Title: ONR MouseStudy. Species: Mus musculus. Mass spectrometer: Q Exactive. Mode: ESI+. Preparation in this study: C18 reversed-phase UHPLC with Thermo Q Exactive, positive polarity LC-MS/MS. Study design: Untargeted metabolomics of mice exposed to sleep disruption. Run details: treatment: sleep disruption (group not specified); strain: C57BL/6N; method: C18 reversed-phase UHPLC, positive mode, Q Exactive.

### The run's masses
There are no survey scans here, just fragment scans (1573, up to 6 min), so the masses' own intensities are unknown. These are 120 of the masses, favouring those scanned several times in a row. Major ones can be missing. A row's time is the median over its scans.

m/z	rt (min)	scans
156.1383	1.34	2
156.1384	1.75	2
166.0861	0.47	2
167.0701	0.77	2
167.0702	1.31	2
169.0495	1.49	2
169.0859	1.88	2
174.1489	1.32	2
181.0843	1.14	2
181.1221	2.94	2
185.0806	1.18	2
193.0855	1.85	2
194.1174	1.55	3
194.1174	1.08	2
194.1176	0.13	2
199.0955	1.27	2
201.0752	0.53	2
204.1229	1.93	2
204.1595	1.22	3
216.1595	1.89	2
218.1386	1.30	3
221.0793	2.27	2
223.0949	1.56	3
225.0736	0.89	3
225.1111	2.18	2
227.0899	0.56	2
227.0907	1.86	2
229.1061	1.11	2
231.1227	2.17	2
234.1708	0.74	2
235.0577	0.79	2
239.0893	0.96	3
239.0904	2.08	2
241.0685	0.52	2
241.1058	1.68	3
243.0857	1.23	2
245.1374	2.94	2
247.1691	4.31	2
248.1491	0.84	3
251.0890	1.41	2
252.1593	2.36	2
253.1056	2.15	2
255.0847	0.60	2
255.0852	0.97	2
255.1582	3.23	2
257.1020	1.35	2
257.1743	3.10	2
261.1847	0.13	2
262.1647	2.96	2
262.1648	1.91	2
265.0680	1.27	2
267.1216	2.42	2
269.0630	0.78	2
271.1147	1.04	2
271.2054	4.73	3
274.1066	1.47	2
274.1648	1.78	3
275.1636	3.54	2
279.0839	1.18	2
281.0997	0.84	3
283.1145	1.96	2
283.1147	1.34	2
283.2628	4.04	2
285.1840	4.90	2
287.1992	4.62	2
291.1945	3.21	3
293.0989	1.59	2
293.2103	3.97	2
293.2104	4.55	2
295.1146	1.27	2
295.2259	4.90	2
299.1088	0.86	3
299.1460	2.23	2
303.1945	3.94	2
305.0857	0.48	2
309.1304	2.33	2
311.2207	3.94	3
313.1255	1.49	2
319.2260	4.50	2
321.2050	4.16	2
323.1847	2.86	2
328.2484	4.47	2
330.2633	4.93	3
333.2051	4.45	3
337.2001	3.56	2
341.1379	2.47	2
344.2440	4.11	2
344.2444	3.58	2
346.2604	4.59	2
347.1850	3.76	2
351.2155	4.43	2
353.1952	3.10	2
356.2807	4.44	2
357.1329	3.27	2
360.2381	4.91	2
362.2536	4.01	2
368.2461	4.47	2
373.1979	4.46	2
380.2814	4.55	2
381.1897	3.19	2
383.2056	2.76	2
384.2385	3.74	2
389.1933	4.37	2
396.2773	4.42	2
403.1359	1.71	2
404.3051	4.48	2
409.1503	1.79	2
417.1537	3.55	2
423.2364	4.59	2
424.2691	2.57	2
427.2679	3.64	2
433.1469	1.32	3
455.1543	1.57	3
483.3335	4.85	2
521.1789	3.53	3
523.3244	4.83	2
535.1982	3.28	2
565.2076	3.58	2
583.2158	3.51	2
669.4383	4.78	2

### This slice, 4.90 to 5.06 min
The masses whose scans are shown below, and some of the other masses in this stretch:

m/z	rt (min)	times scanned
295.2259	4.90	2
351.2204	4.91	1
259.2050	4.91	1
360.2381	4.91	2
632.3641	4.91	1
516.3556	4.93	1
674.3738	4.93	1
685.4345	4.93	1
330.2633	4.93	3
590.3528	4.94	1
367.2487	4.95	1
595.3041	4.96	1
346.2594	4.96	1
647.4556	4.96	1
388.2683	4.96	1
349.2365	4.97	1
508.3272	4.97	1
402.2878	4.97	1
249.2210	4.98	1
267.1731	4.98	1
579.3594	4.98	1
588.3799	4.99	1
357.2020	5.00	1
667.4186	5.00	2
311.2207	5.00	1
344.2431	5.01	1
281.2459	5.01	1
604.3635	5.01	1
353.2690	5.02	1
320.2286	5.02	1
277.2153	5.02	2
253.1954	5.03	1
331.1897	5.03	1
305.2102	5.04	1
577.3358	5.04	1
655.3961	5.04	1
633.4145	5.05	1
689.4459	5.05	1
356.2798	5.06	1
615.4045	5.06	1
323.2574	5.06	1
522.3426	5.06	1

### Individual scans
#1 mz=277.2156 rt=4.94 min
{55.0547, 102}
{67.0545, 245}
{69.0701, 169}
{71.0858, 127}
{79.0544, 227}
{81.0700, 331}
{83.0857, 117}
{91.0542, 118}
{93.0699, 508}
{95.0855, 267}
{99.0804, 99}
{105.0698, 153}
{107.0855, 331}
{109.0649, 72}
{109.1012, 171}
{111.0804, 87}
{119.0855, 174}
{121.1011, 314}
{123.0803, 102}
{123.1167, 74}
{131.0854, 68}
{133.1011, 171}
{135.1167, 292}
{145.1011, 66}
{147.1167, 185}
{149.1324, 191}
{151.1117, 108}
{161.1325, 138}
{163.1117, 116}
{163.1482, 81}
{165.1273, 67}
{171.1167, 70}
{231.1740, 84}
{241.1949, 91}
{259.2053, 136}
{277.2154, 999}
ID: Composition C18H29O2+; not identified further.
Annotated peaks:
  277.2154 = C18H29O2+ (precursor)
  259.2053 = C18H27O+ (H2O lost)
  241.1949 = C18H25+ (2 H2O lost)
  231.1740 = C16H23O+ (C2H6O lost)
  165.1273 = C11H17O+ (C7H12O lost)
  163.1482 = C12H19+ (C6H10O2 lost)
  163.1117 = C11H15O+ (C7H14O lost)
  161.1325 = C12H17+ (C6H12O2 lost)
  151.1117 = C10H15O+ (C8H14O lost)
  149.1324 = C11H17+ (C7H12O2 lost)
  147.1167 = C11H15+ (C7H14O2 lost)
  145.1011 = C11H13+ (C7H16O2 lost)
  135.1167 = C10H15+ (C8H14O2 lost)
  131.0854 = C10H11+ (C8H18O2 lost)
  123.1167 = C9H15+ (C9H14O2 lost)
  123.0803 = C8H11O+ (C10H18O lost)
  119.0855 = C9H11+ (C9H18O2 lost)
  111.0804 = C7H11O+ (C11H18O lost)
  109.1012 = C8H13+ (C10H16O2 lost)
  109.0649 = C7H9O+ (C11H20O lost)
  107.0855 = C8H11+ (C10H18O2 lost)
  105.0698 = C8H9+ (C10H20O2 lost)
  99.0804 = C6H11O+ (C12H18O lost)
  95.0855 = C7H11+ (C11H18O2 lost)
  93.0699 = C7H9+ (C11H20O2 lost)
  91.0542 = C7H7+ (C11H22O2 lost)
  83.0857 = C6H11+ (C12H18O2 lost)
  81.0700 = C6H9+ (C12H20O2 lost)
  79.0544 = C6H7+ (C12H22O2 lost)
  71.0858 = C5H11+
  69.0701 = C5H9+
  67.0545 = C5H7+
  55.0547 = C4H7+

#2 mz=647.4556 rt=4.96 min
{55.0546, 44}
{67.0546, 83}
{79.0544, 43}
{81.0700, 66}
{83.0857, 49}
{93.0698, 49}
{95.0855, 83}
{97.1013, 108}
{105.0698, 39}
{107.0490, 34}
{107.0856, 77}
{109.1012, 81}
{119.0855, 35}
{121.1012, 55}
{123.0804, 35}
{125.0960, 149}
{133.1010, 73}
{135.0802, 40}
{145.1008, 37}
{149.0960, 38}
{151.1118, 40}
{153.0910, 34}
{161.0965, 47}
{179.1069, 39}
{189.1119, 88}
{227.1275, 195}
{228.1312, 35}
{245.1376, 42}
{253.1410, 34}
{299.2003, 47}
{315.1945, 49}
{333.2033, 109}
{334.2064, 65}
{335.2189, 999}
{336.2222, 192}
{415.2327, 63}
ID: Fragments with one fitting formula: 109.1012 C8H13+, 107.0856 C8H11+, 97.1013 C7H13+, 95.0855 C7H11+, 81.0700 C6H9+, 67.0546 C5H7+.

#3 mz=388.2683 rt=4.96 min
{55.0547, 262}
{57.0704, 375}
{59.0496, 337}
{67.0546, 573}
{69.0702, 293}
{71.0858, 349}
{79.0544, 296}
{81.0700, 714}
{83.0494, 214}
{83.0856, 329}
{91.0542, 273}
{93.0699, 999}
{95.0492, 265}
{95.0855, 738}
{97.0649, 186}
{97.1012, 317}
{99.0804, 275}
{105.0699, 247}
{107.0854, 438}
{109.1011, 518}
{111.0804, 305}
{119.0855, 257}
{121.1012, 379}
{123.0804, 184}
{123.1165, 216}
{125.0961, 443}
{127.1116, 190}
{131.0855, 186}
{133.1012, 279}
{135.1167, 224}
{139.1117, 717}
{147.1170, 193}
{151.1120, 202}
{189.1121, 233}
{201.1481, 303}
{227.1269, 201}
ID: Best ion formula, uncertain: C20H38NO6+.
Annotated peaks:
  227.1269 = C12H19O4+ (C8H19NO2 lost)
  201.1481 = C11H21O3+ (C9H17NO3 lost)
  189.1121 = C9H17O4+ (C11H21NO2 lost)
  151.1120 = C10H15O+
  147.1170 = C11H15+
  139.1117 = C9H15O+
  135.1167 = C10H15+
  131.0855 = C10H11+
  127.1116 = C8H15O+
  125.0961 = C8H13O+
  123.1165 = C9H15+
  123.0804 = C8H11O+
  119.0855 = C9H11+
  111.0804 = C7H11O+
  109.1011 = C8H13+
  107.0854 = C8H11+
  105.0699 = C8H9+
  99.0804 = C6H11O+
  97.1012 = C7H13+
  97.0649 = C6H9O+
  95.0855 = C7H11+
  95.0492 = C6H7O+
  93.0699 = C7H9+
  91.0542 = C7H7+
  83.0856 = C6H11+
  83.0494 = C5H7O+
  81.0700 = C6H9+
  79.0544 = C6H7+
  71.0858 = C5H11+
  69.0702 = C5H9+
  67.0546 = C5H7+
  59.0496 = C3H7O+
  57.0704 = C4H9+
  55.0547 = C4H7+

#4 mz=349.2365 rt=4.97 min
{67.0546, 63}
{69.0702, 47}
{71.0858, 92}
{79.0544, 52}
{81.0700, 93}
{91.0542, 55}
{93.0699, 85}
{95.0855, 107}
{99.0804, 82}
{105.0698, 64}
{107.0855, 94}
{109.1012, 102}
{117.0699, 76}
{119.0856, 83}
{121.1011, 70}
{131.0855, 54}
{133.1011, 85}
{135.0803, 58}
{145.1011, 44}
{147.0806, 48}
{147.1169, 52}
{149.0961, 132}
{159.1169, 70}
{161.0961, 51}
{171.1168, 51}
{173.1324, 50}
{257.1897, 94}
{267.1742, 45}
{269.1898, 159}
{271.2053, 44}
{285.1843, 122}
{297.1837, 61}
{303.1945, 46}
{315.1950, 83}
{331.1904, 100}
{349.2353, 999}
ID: Best ion formula, uncertain: C21H33O4+. This scan alone may not settle the call.
Annotated peaks:
  349.2353 = C21H33O4+ (precursor)
  315.1950 = C20H27O3+
  303.1945 = C19H27O3+ (C2H6O lost)
  297.1837 = C20H25O2+
  285.1843 = C19H25O2+
  271.2053 = C19H27O+ (C2H6O3 lost)
  269.1898 = C19H25O+
  267.1742 = C19H23O+
  257.1897 = C18H25O+ (C3H8O3 lost)
  173.1324 = C13H17+ (C8H16O4 lost)
  171.1168 = C13H15+ (C8H18O4 lost)
  161.0961 = C11H13O+ (C10H20O3 lost)
  159.1169 = C12H15+ (C9H18O4 lost)
  149.0961 = C10H13O+
  147.1169 = C11H15+
  147.0806 = C10H11O+
  145.1011 = C11H13+
  135.0803 = C9H11O+
  131.0855 = C10H11+
  119.0856 = C9H11+
  117.0699 = C9H9+
  109.1012 = C8H13+
  107.0855 = C8H11+
  105.0698 = C8H9+
  99.0804 = C6H11O+
  95.0855 = C7H11+
  93.0699 = C7H9+
  91.0542 = C7H7+
  81.0700 = C6H9+
  79.0544 = C6H7+
  71.0858 = C5H11+
  69.0702 = C5H9+
  67.0546 = C5H7+

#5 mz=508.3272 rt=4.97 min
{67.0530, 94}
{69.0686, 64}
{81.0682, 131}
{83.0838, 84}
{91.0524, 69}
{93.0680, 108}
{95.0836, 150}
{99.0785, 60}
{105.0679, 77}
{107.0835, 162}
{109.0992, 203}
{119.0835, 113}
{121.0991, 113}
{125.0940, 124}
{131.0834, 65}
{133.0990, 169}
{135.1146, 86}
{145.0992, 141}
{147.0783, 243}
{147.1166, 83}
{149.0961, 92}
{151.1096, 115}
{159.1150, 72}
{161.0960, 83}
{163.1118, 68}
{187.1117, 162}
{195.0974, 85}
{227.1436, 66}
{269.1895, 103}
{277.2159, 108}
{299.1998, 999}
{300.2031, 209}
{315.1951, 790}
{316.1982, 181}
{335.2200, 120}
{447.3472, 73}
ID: Fragments with one fitting formula: 147.1166 C11H15+, 69.0686 C5H9+.

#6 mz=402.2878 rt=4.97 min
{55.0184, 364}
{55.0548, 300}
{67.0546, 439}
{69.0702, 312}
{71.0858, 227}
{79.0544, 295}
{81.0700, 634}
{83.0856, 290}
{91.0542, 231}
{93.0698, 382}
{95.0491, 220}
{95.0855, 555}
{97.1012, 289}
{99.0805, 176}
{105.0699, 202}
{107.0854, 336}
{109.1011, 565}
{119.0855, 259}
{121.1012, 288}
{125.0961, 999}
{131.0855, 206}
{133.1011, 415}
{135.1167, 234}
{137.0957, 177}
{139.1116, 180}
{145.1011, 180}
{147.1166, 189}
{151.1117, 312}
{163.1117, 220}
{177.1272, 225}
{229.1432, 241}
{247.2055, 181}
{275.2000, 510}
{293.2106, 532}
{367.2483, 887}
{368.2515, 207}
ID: Ion C21H40NO6+, likely [M+NH4]+ of C21H36O6; structure open.
Annotated peaks:
  367.2483 = C21H35O5+ (H2O + NH3 lost)
  293.2106 = C18H29O3+
  275.2000 = C18H27O2+
  229.1432 = C12H21O4+ (C9H19NO2 lost)
  177.1272 = C12H17O+
  163.1117 = C11H15O+
  151.1117 = C10H15O+
  147.1166 = C11H15+
  145.1011 = C11H13+
  139.1116 = C9H15O+
  137.0957 = C9H13O+
  135.1167 = C10H15+
  131.0855 = C10H11+
  125.0961 = C8H13O+
  119.0855 = C9H11+
  109.1011 = C8H13+
  107.0854 = C8H11+
  105.0699 = C8H9+
  99.0805 = C6H11O+
  97.1012 = C7H13+
  95.0855 = C7H11+
  95.0491 = C6H7O+
  93.0698 = C7H9+
  91.0542 = C7H7+
  83.0856 = C6H11+
  81.0700 = C6H9+
  79.0544 = C6H7+
  71.0858 = C5H11+
  69.0702 = C5H9+
  67.0546 = C5H7+
  55.0548 = C4H7+
  55.0184 = C3H3O+

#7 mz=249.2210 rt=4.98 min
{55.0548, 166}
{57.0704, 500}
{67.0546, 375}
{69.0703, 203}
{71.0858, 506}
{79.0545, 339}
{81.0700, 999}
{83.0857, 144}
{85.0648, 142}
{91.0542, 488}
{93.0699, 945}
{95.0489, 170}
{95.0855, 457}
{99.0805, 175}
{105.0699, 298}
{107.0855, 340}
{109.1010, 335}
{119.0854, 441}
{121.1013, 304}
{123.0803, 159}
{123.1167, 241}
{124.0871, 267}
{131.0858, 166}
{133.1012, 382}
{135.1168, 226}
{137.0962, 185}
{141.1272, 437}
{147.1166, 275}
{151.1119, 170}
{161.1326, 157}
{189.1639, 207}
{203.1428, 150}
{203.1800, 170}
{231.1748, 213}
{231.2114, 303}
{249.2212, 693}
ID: Composition C17H29O+; not identified further.
Annotated peaks:
  249.2212 = C17H29O+ (precursor)
  231.2114 = C17H27+ (H2O lost)
  203.1800 = C15H23+ (C2H6O lost)
  189.1639 = C14H21+ (C3H8O lost)
  161.1326 = C12H17+ (C5H12O lost)
  151.1119 = C10H15O+ (C7H14 lost)
  147.1166 = C11H15+ (C6H14O lost)
  141.1272 = C9H17O+ (C8H12 lost)
  137.0962 = C9H13O+ (C8H16 lost)
  135.1168 = C10H15+ (C7H14O lost)
  131.0858 = C10H11+
  123.1167 = C9H15+ (C8H14O lost)
  123.0803 = C8H11O+ (C9H18 lost)
  119.0854 = C9H11+ (C8H18O lost)
  109.1010 = C8H13+ (C9H16O lost)
  107.0855 = C8H11+ (C9H18O lost)
  105.0699 = C8H9+ (C9H20O lost)
  99.0805 = C6H11O+ (C11H18 lost)
  95.0855 = C7H11+ (C10H18O lost)
  95.0489 = C6H7O+ (C11H22 lost)
  93.0699 = C7H9+ (C10H20O lost)
  91.0542 = C7H7+ (C10H22O lost)
  85.0648 = C5H9O+ (C12H20 lost)
  83.0857 = C6H11+ (C11H18O lost)
  81.0700 = C6H9+ (C11H20O lost)
  79.0545 = C6H7+ (C11H22O lost)
  71.0858 = C5H11+ (C12H18O lost)
  69.0703 = C5H9+ (C12H20O lost)
  67.0546 = C5H7+ (C12H22O lost)
  57.0704 = C4H9+ (C13H20O lost)
  55.0548 = C4H7+ (C13H22O lost)

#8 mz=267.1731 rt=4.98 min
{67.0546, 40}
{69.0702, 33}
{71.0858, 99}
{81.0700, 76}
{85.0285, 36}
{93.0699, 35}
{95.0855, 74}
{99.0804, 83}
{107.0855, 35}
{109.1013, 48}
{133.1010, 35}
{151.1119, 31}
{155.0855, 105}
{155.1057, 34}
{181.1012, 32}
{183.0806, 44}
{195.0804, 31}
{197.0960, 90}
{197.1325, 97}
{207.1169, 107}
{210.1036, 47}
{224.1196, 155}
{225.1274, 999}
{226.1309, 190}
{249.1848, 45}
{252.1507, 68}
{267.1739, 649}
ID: Composition C19H23O+; not identified further.
Annotated peaks:
  267.1739 = C19H23O+ (precursor)
  225.1274 = C16H17O+ (C3H6 lost)
  207.1169 = C16H15+ (C3H8O lost)
  197.1325 = C15H17+ (C4H6O lost)
  197.0960 = C14H13O+ (C5H10 lost)
  183.0806 = C13H11O+ (C6H12 lost)
  155.0855 = C12H11+ (C7H12O lost)
  109.1013 = C8H13+ (C11H10O lost)
  99.0804 = C6H11O+ (C13H12 lost)
  95.0855 = C7H11+ (C12H12O lost)
  81.0700 = C6H9+ (C13H14O lost)
  71.0858 = C5H11+ (C14H12O lost)

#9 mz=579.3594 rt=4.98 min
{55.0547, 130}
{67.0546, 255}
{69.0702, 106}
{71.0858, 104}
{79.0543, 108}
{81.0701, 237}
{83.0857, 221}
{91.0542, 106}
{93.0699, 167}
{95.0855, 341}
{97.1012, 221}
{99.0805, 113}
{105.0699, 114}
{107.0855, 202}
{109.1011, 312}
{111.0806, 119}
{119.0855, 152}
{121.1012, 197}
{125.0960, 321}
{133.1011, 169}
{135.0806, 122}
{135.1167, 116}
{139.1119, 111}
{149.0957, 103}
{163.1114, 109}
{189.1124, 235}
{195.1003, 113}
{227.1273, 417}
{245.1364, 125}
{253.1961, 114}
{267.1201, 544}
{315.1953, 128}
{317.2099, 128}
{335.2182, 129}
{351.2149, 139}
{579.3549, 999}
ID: Fragments with one fitting formula: 135.1167 C10H15+, 119.0855 C9H11+, 109.1011 C8H13+, 107.0855 C8H11+, 105.0699 C8H9+, 97.1012 C7H13+, 95.0855 C7H11+, 93.0699 C7H9+, 91.0542 C7H7+, 83.0857 C6H11+, 81.0701 C6H9+, 79.0543 C6H7+, 71.0858 C5H11+, 69.0702 C5H9+, 67.0546 C5H7+, 55.0547 C4H7+. Often a marker: 91.0542 (benzyl or tropylium); isomers are possible.

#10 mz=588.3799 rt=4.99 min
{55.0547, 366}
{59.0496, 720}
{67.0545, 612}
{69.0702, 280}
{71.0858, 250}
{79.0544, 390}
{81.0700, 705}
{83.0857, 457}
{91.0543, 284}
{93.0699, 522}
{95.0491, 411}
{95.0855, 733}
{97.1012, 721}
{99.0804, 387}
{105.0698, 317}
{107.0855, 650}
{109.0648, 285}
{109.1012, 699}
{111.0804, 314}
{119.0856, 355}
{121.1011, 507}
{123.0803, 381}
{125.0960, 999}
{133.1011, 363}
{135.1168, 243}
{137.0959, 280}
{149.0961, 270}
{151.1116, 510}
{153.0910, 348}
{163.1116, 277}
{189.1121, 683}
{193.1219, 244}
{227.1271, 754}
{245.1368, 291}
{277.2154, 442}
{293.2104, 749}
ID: Tentative formulas, best first: C34H55NO5P+, score 0.15. Fragments with one fitting formula: 135.1168 C10H15+, 119.0856 C9H11+, 109.1012 C8H13+, 107.0855 C8H11+, 105.0698 C8H9+, 97.1012 C7H13+, 95.0855 C7H11+, 93.0699 C7H9+, 91.0543 C7H7+, 83.0857 C6H11+, 81.0700 C6H9+, 79.0544 C6H7+, 71.0858 C5H11+, 69.0702 C5H9+, 67.0545 C5H7+, 59.0496 C3H7O+, 55.0547 C4H7+. Often a marker: 91.0543 (benzyl or tropylium); isomers are possible.

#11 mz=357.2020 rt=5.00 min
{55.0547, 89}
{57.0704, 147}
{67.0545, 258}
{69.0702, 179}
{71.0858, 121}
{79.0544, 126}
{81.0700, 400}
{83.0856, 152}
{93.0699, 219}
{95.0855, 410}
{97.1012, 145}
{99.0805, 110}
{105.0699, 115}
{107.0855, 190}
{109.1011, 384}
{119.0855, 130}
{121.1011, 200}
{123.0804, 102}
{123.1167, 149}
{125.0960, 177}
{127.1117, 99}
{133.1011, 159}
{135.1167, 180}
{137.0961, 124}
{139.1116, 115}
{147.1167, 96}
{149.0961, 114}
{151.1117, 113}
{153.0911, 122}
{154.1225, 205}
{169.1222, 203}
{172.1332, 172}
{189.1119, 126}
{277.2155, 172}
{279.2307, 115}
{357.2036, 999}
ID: Ion C20H30NaO4+, likely [M+Na]+ of C20H30O4; structure open.
Annotated peaks:
  357.2036 = C20H30NaO4+ (precursor)
  189.1119 = C9H17O4+ (C11H13Na lost)
  169.1222 = C10H17O2+ (C10H13NaO2 lost)
  153.0911 = C9H13O2+
  151.1117 = C10H15O+
  149.0961 = C10H13O+
  147.1167 = C11H15+
  139.1116 = C9H15O+
  137.0961 = C9H13O+
  135.1167 = C10H15+
  127.1117 = C8H15O+
  125.0960 = C8H13O+
  123.1167 = C9H15+
  123.0804 = C8H11O+
  119.0855 = C9H11+
  109.1011 = C8H13+
  107.0855 = C8H11+
  105.0699 = C8H9+
  99.0805 = C6H11O+
  97.1012 = C7H13+
  95.0855 = C7H11+
  93.0699 = C7H9+
  83.0856 = C6H11+
  81.0700 = C6H9+
  79.0544 = C6H7+
  71.0858 = C5H11+
  69.0702 = C5H9+
  67.0545 = C5H7+
  57.0704 = C4H9+
  55.0547 = C4H7+

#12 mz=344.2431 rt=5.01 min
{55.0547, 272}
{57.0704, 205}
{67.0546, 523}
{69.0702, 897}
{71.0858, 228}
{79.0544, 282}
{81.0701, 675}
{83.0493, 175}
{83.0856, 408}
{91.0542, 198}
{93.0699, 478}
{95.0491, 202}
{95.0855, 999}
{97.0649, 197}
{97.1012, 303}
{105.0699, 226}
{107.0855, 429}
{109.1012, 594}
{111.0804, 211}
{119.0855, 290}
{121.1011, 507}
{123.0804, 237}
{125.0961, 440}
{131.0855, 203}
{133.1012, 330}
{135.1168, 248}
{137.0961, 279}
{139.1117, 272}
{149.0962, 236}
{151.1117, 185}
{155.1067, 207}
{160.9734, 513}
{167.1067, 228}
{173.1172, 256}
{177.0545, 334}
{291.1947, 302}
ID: Ion C18H34NO5+, likely [M+NH4]+ of C18H30O5; structure open. This scan alone may not settle the call.
Annotated peaks:
  291.1947 = C18H27O3+ (2 H2O + NH3 lost)
  177.0545 = C10H9O3+
  173.1172 = C9H17O3+ (C9H17NO2 lost)
  167.1067 = C10H15O2+ (C8H19NO3 lost)
  155.1067 = C9H15O2+ (C9H19NO3 lost)
  151.1117 = C10H15O+ (C8H19NO4 lost)
  149.0962 = C10H13O+
  139.1117 = C9H15O+
  137.0961 = C9H13O+
  135.1168 = C10H15+
  131.0855 = C10H11+
  125.0961 = C8H13O+
  123.0804 = C8H11O+
  119.0855 = C9H11+
  111.0804 = C7H11O+
  109.1012 = C8H13+
  107.0855 = C8H11+
  105.0699 = C8H9+
  97.1012 = C7H13+
  97.0649 = C6H9O+
  95.0855 = C7H11+
  95.0491 = C6H7O+
  93.0699 = C7H9+
  91.0542 = C7H7+
  83.0856 = C6H11+
  83.0493 = C5H7O+
  81.0701 = C6H9+
  79.0544 = C6H7+
  71.0858 = C5H11+
  69.0702 = C5H9+
  67.0546 = C5H7+
  57.0704 = C4H9+
  55.0547 = C4H7+

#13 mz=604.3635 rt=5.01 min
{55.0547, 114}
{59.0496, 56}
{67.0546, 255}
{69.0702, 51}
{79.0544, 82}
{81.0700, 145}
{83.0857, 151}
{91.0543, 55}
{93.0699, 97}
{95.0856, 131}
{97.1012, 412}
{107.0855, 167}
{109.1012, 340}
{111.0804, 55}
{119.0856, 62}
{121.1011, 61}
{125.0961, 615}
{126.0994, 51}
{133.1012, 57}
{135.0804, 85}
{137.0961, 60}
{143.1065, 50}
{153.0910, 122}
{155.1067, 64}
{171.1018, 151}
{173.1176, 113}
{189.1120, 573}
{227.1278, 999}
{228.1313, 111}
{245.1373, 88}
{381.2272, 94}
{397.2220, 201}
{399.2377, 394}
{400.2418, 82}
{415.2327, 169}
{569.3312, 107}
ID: Best ion formula, uncertain: C30H54NO11+.
Annotated peaks:
  569.3312 = C30H49O10+ (H2O + NH3 lost)
  415.2327 = C21H35O8+ (C9H19NO3 lost)
  399.2377 = C21H35O7+
  397.2220 = C21H33O7+
  381.2272 = C21H33O6+
  245.1373 = C12H21O5+
  227.1278 = C12H19O4+
  189.1120 = C9H17O4+
  173.1176 = C9H17O3+
  171.1018 = C9H15O3+
  155.1067 = C9H15O2+
  153.0910 = C9H13O2+
  143.1065 = C8H15O2+
  137.0961 = C9H13O+
  135.0804 = C9H11O+
  125.0961 = C8H13O+
  119.0856 = C9H11+
  111.0804 = C7H11O+
  109.1012 = C8H13+
  107.0855 = C8H11+
  97.1012 = C7H13+
  95.0856 = C7H11+
  93.0699 = C7H9+
  91.0543 = C7H7+
  83.0857 = C6H11+
  81.0700 = C6H9+
  79.0544 = C6H7+
  69.0702 = C5H9+
  67.0546 = C5H7+
  59.0496 = C3H7O+
  55.0547 = C4H7+

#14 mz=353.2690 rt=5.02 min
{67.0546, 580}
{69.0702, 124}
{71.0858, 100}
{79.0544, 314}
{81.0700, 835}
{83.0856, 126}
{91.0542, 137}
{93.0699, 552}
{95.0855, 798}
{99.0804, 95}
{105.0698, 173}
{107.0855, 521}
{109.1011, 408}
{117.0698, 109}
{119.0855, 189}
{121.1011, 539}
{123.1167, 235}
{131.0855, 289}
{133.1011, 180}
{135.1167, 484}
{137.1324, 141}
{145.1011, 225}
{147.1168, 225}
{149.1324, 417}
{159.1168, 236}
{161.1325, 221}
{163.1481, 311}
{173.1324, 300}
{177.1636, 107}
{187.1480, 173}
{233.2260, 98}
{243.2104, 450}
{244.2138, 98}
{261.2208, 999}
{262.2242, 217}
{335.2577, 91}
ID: Tentatively the lipid MG 18:3 (C21H36O4, [M+H]+).
Annotated peaks:
  335.2577 = C21H35O3+ (H2O lost)
  261.2208 = C18H29O+ (C3H8O3 lost)
  243.2104 = C18H27+
  233.2260 = C17H29+ (C4H8O4 lost)
  187.1480 = C14H19+
  177.1636 = C13H21+ (C8H16O4 lost)
  173.1324 = C13H17+
  163.1481 = C12H19+ (C9H18O4 lost)
  161.1325 = C12H17+ (C9H20O4 lost)
  159.1168 = C12H15+
  149.1324 = C11H17+
  147.1168 = C11H15+
  145.1011 = C11H13+
  137.1324 = C10H17+
  135.1167 = C10H15+
  131.0855 = C10H11+
  123.1167 = C9H15+
  119.0855 = C9H11+
  117.0698 = C9H9+
  109.1011 = C8H13+
  107.0855 = C8H11+
  105.0698 = C8H9+
  99.0804 = C6H11O+
  95.0855 = C7H11+
  93.0699 = C7H9+
  91.0542 = C7H7+
  83.0856 = C6H11+
  81.0700 = C6H9+
  79.0544 = C6H7+
  71.0858 = C5H11+
  69.0702 = C5H9+
  67.0546 = C5H7+

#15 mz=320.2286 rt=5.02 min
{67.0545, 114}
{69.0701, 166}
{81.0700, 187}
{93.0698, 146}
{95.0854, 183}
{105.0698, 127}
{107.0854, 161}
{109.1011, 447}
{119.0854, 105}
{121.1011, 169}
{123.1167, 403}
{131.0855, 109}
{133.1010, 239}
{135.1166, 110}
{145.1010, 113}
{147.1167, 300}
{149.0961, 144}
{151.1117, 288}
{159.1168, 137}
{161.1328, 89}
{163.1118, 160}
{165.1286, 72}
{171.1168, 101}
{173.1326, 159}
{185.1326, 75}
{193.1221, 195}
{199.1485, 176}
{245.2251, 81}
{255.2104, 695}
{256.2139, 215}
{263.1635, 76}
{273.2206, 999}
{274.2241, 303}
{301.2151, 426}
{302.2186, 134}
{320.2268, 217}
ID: Fragments with one fitting formula: 135.1166 C10H15+, 123.1167 C9H15+, 119.0854 C9H11+, 109.1011 C8H13+, 107.0854 C8H11+, 105.0698 C8H9+, 95.0854 C7H11+, 93.0698 C7H9+, 81.0700 C6H9+, 69.0701 C5H9+, 67.0545 C5H7+.

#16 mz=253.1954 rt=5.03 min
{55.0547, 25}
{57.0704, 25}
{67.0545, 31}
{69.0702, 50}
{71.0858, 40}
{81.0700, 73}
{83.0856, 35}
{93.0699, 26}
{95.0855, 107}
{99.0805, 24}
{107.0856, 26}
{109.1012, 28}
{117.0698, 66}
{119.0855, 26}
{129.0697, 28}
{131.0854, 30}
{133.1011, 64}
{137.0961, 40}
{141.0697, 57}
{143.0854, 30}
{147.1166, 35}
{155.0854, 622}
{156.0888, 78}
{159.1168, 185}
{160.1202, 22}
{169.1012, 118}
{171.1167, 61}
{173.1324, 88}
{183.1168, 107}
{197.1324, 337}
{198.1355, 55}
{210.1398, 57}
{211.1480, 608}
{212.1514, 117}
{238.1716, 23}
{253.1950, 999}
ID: Composition C19H25+; not identified further.
Annotated peaks:
  253.1950 = C19H25+ (precursor)
  211.1480 = C16H19+ (C3H6 lost)
  197.1324 = C15H17+ (C4H8 lost)
  183.1168 = C14H15+ (C5H10 lost)
  173.1324 = C13H17+ (C6H8 lost)
  171.1167 = C13H15+ (C6H10 lost)
  169.1012 = C13H13+ (C6H12 lost)
  159.1168 = C12H15+ (C7H10 lost)
  155.0854 = C12H11+ (C7H14 lost)
  147.1166 = C11H15+ (C8H10 lost)
  143.0854 = C11H11+ (C8H14 lost)
  141.0697 = C11H9+ (C8H16 lost)
  131.0854 = C10H11+ (C9H14 lost)
  129.0697 = C10H9+ (C9H16 lost)
  119.0855 = C9H11+ (C10H14 lost)
  117.0698 = C9H9+ (C10H16 lost)
  109.1012 = C8H13+ (C11H12 lost)
  107.0856 = C8H11+ (C11H14 lost)
  95.0855 = C7H11+ (C12H14 lost)
  93.0699 = C7H9+ (C12H16 lost)
  83.0856 = C6H11+ (C13H14 lost)
  81.0700 = C6H9+ (C13H16 lost)
  71.0858 = C5H11+ (C14H14 lost)
  69.0702 = C5H9+ (C14H16 lost)
  67.0545 = C5H7+ (C14H18 lost)
  57.0704 = C4H9+ (C15H16 lost)

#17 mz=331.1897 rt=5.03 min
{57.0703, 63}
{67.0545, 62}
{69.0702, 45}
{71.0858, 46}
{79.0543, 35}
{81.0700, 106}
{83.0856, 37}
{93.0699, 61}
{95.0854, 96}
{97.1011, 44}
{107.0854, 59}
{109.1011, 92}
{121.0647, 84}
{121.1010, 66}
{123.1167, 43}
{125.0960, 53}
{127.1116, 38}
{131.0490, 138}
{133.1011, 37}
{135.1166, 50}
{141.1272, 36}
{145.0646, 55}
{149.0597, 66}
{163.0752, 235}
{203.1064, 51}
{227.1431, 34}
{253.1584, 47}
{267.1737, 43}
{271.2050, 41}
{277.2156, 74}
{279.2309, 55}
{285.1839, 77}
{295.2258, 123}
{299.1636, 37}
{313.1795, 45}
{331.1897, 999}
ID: Ion C20H27O4+, likely [M+H]+ of C20H26O4; structure open.
Annotated peaks:
  331.1897 = C20H27O4+ (precursor)
  313.1795 = C20H25O3+ (H2O lost)
  299.1636 = C19H23O3+ (CH4O lost)
  285.1839 = C19H25O2+ (CH2O2 lost)
  267.1737 = C19H23O+ (CH2O2 + H2O lost)
  253.1584 = C18H21O+ (C2H6O3 lost)
  227.1431 = C16H19O+ (C4H8O3 lost)
  203.1064 = C13H15O2+ (C7H12O2 lost)
  163.0752 = C10H11O2+ (C10H16O2 lost)
  149.0597 = C9H9O2+ (C11H18O2 lost)
  145.0646 = C10H9O+ (C10H18O3 lost)
  141.1272 = C9H17O+ (C11H10O3 lost)
  135.1166 = C10H15+ (C10H12O4 lost)
  131.0490 = C9H7O+
  127.1116 = C8H15O+
  125.0960 = C8H13O+
  123.1167 = C9H15+
  121.0647 = C8H9O+
  109.1011 = C8H13+
  107.0854 = C8H11+
  97.1011 = C7H13+
  95.0854 = C7H11+
  93.0699 = C7H9+
  83.0856 = C6H11+
  81.0700 = C6H9+
  79.0543 = C6H7+
  71.0858 = C5H11+
  69.0702 = C5H9+
  67.0545 = C5H7+
  57.0703 = C4H9+
Possible structures for C20H26O4 [M+H]+ (probability):
  CC1(C(=O)O)CCCC2(C)C1CCC1(C)c3cocc3C(=O)CC12 (7%)
  15-Hydroxy-7-oxodehydroabietic acid, CC(C)(O)c1ccc2c(c1)C(=O)CC1C(C)(C(=O)O)CCCC21C (7%)
  something else (86%)

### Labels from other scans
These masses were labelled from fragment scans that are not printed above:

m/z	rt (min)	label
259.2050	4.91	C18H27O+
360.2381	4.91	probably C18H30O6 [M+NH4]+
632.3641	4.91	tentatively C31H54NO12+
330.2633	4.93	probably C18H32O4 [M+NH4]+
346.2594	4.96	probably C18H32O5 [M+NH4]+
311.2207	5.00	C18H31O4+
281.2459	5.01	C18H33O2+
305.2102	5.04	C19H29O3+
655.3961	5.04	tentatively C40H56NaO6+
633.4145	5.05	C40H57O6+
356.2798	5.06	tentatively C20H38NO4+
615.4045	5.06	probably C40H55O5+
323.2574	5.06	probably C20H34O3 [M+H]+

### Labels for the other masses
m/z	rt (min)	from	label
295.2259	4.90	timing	probably [M+H-H2O]+ of the molecule that gives 330.2633 (C18H32O4)
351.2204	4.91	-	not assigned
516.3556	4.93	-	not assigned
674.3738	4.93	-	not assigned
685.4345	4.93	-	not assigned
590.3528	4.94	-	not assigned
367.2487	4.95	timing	probably [M+H-H2O]+ of the molecule that gives 402.2878 (C21H36O6)
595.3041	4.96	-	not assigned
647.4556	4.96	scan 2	not assigned
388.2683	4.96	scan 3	tentatively C20H38NO6+
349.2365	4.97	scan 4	tentatively C21H33O4+
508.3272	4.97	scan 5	not assigned
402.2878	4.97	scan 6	probably C21H36O6 [M+NH4]+
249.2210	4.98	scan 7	C17H29O+
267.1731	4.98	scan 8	C19H23O+
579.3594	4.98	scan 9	not assigned
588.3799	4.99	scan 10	not assigned
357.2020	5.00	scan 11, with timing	probably C20H30O4 [M+Na]+, though it may just be [M+2Na-H]+ of the molecule that gives 330.2633 (C18H32O4)
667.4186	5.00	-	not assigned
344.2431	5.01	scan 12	probably C18H30O5 [M+NH4]+
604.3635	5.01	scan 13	tentatively C30H54NO11+
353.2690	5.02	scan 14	tentatively MG 18:3, C21H36O4 [M+H]+
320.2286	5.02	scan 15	not assigned
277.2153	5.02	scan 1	C18H29O2+
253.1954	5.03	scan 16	C19H25+
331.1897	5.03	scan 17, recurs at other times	probably C20H26O4 [M+H]+ (perhaps background, or a peak's tail)
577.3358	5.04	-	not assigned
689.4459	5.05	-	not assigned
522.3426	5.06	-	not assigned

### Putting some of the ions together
- At 4.93 min, 2 masses probably come from one molecule, C18H32O4: 330.2633 [M+NH4]+ and 295.2259 [M+H-H2O]+.
- At 4.97 min, 2 masses probably come from one molecule, C21H36O6: 402.2878 [M+NH4]+ and 367.2487 [M+H-H2O]+.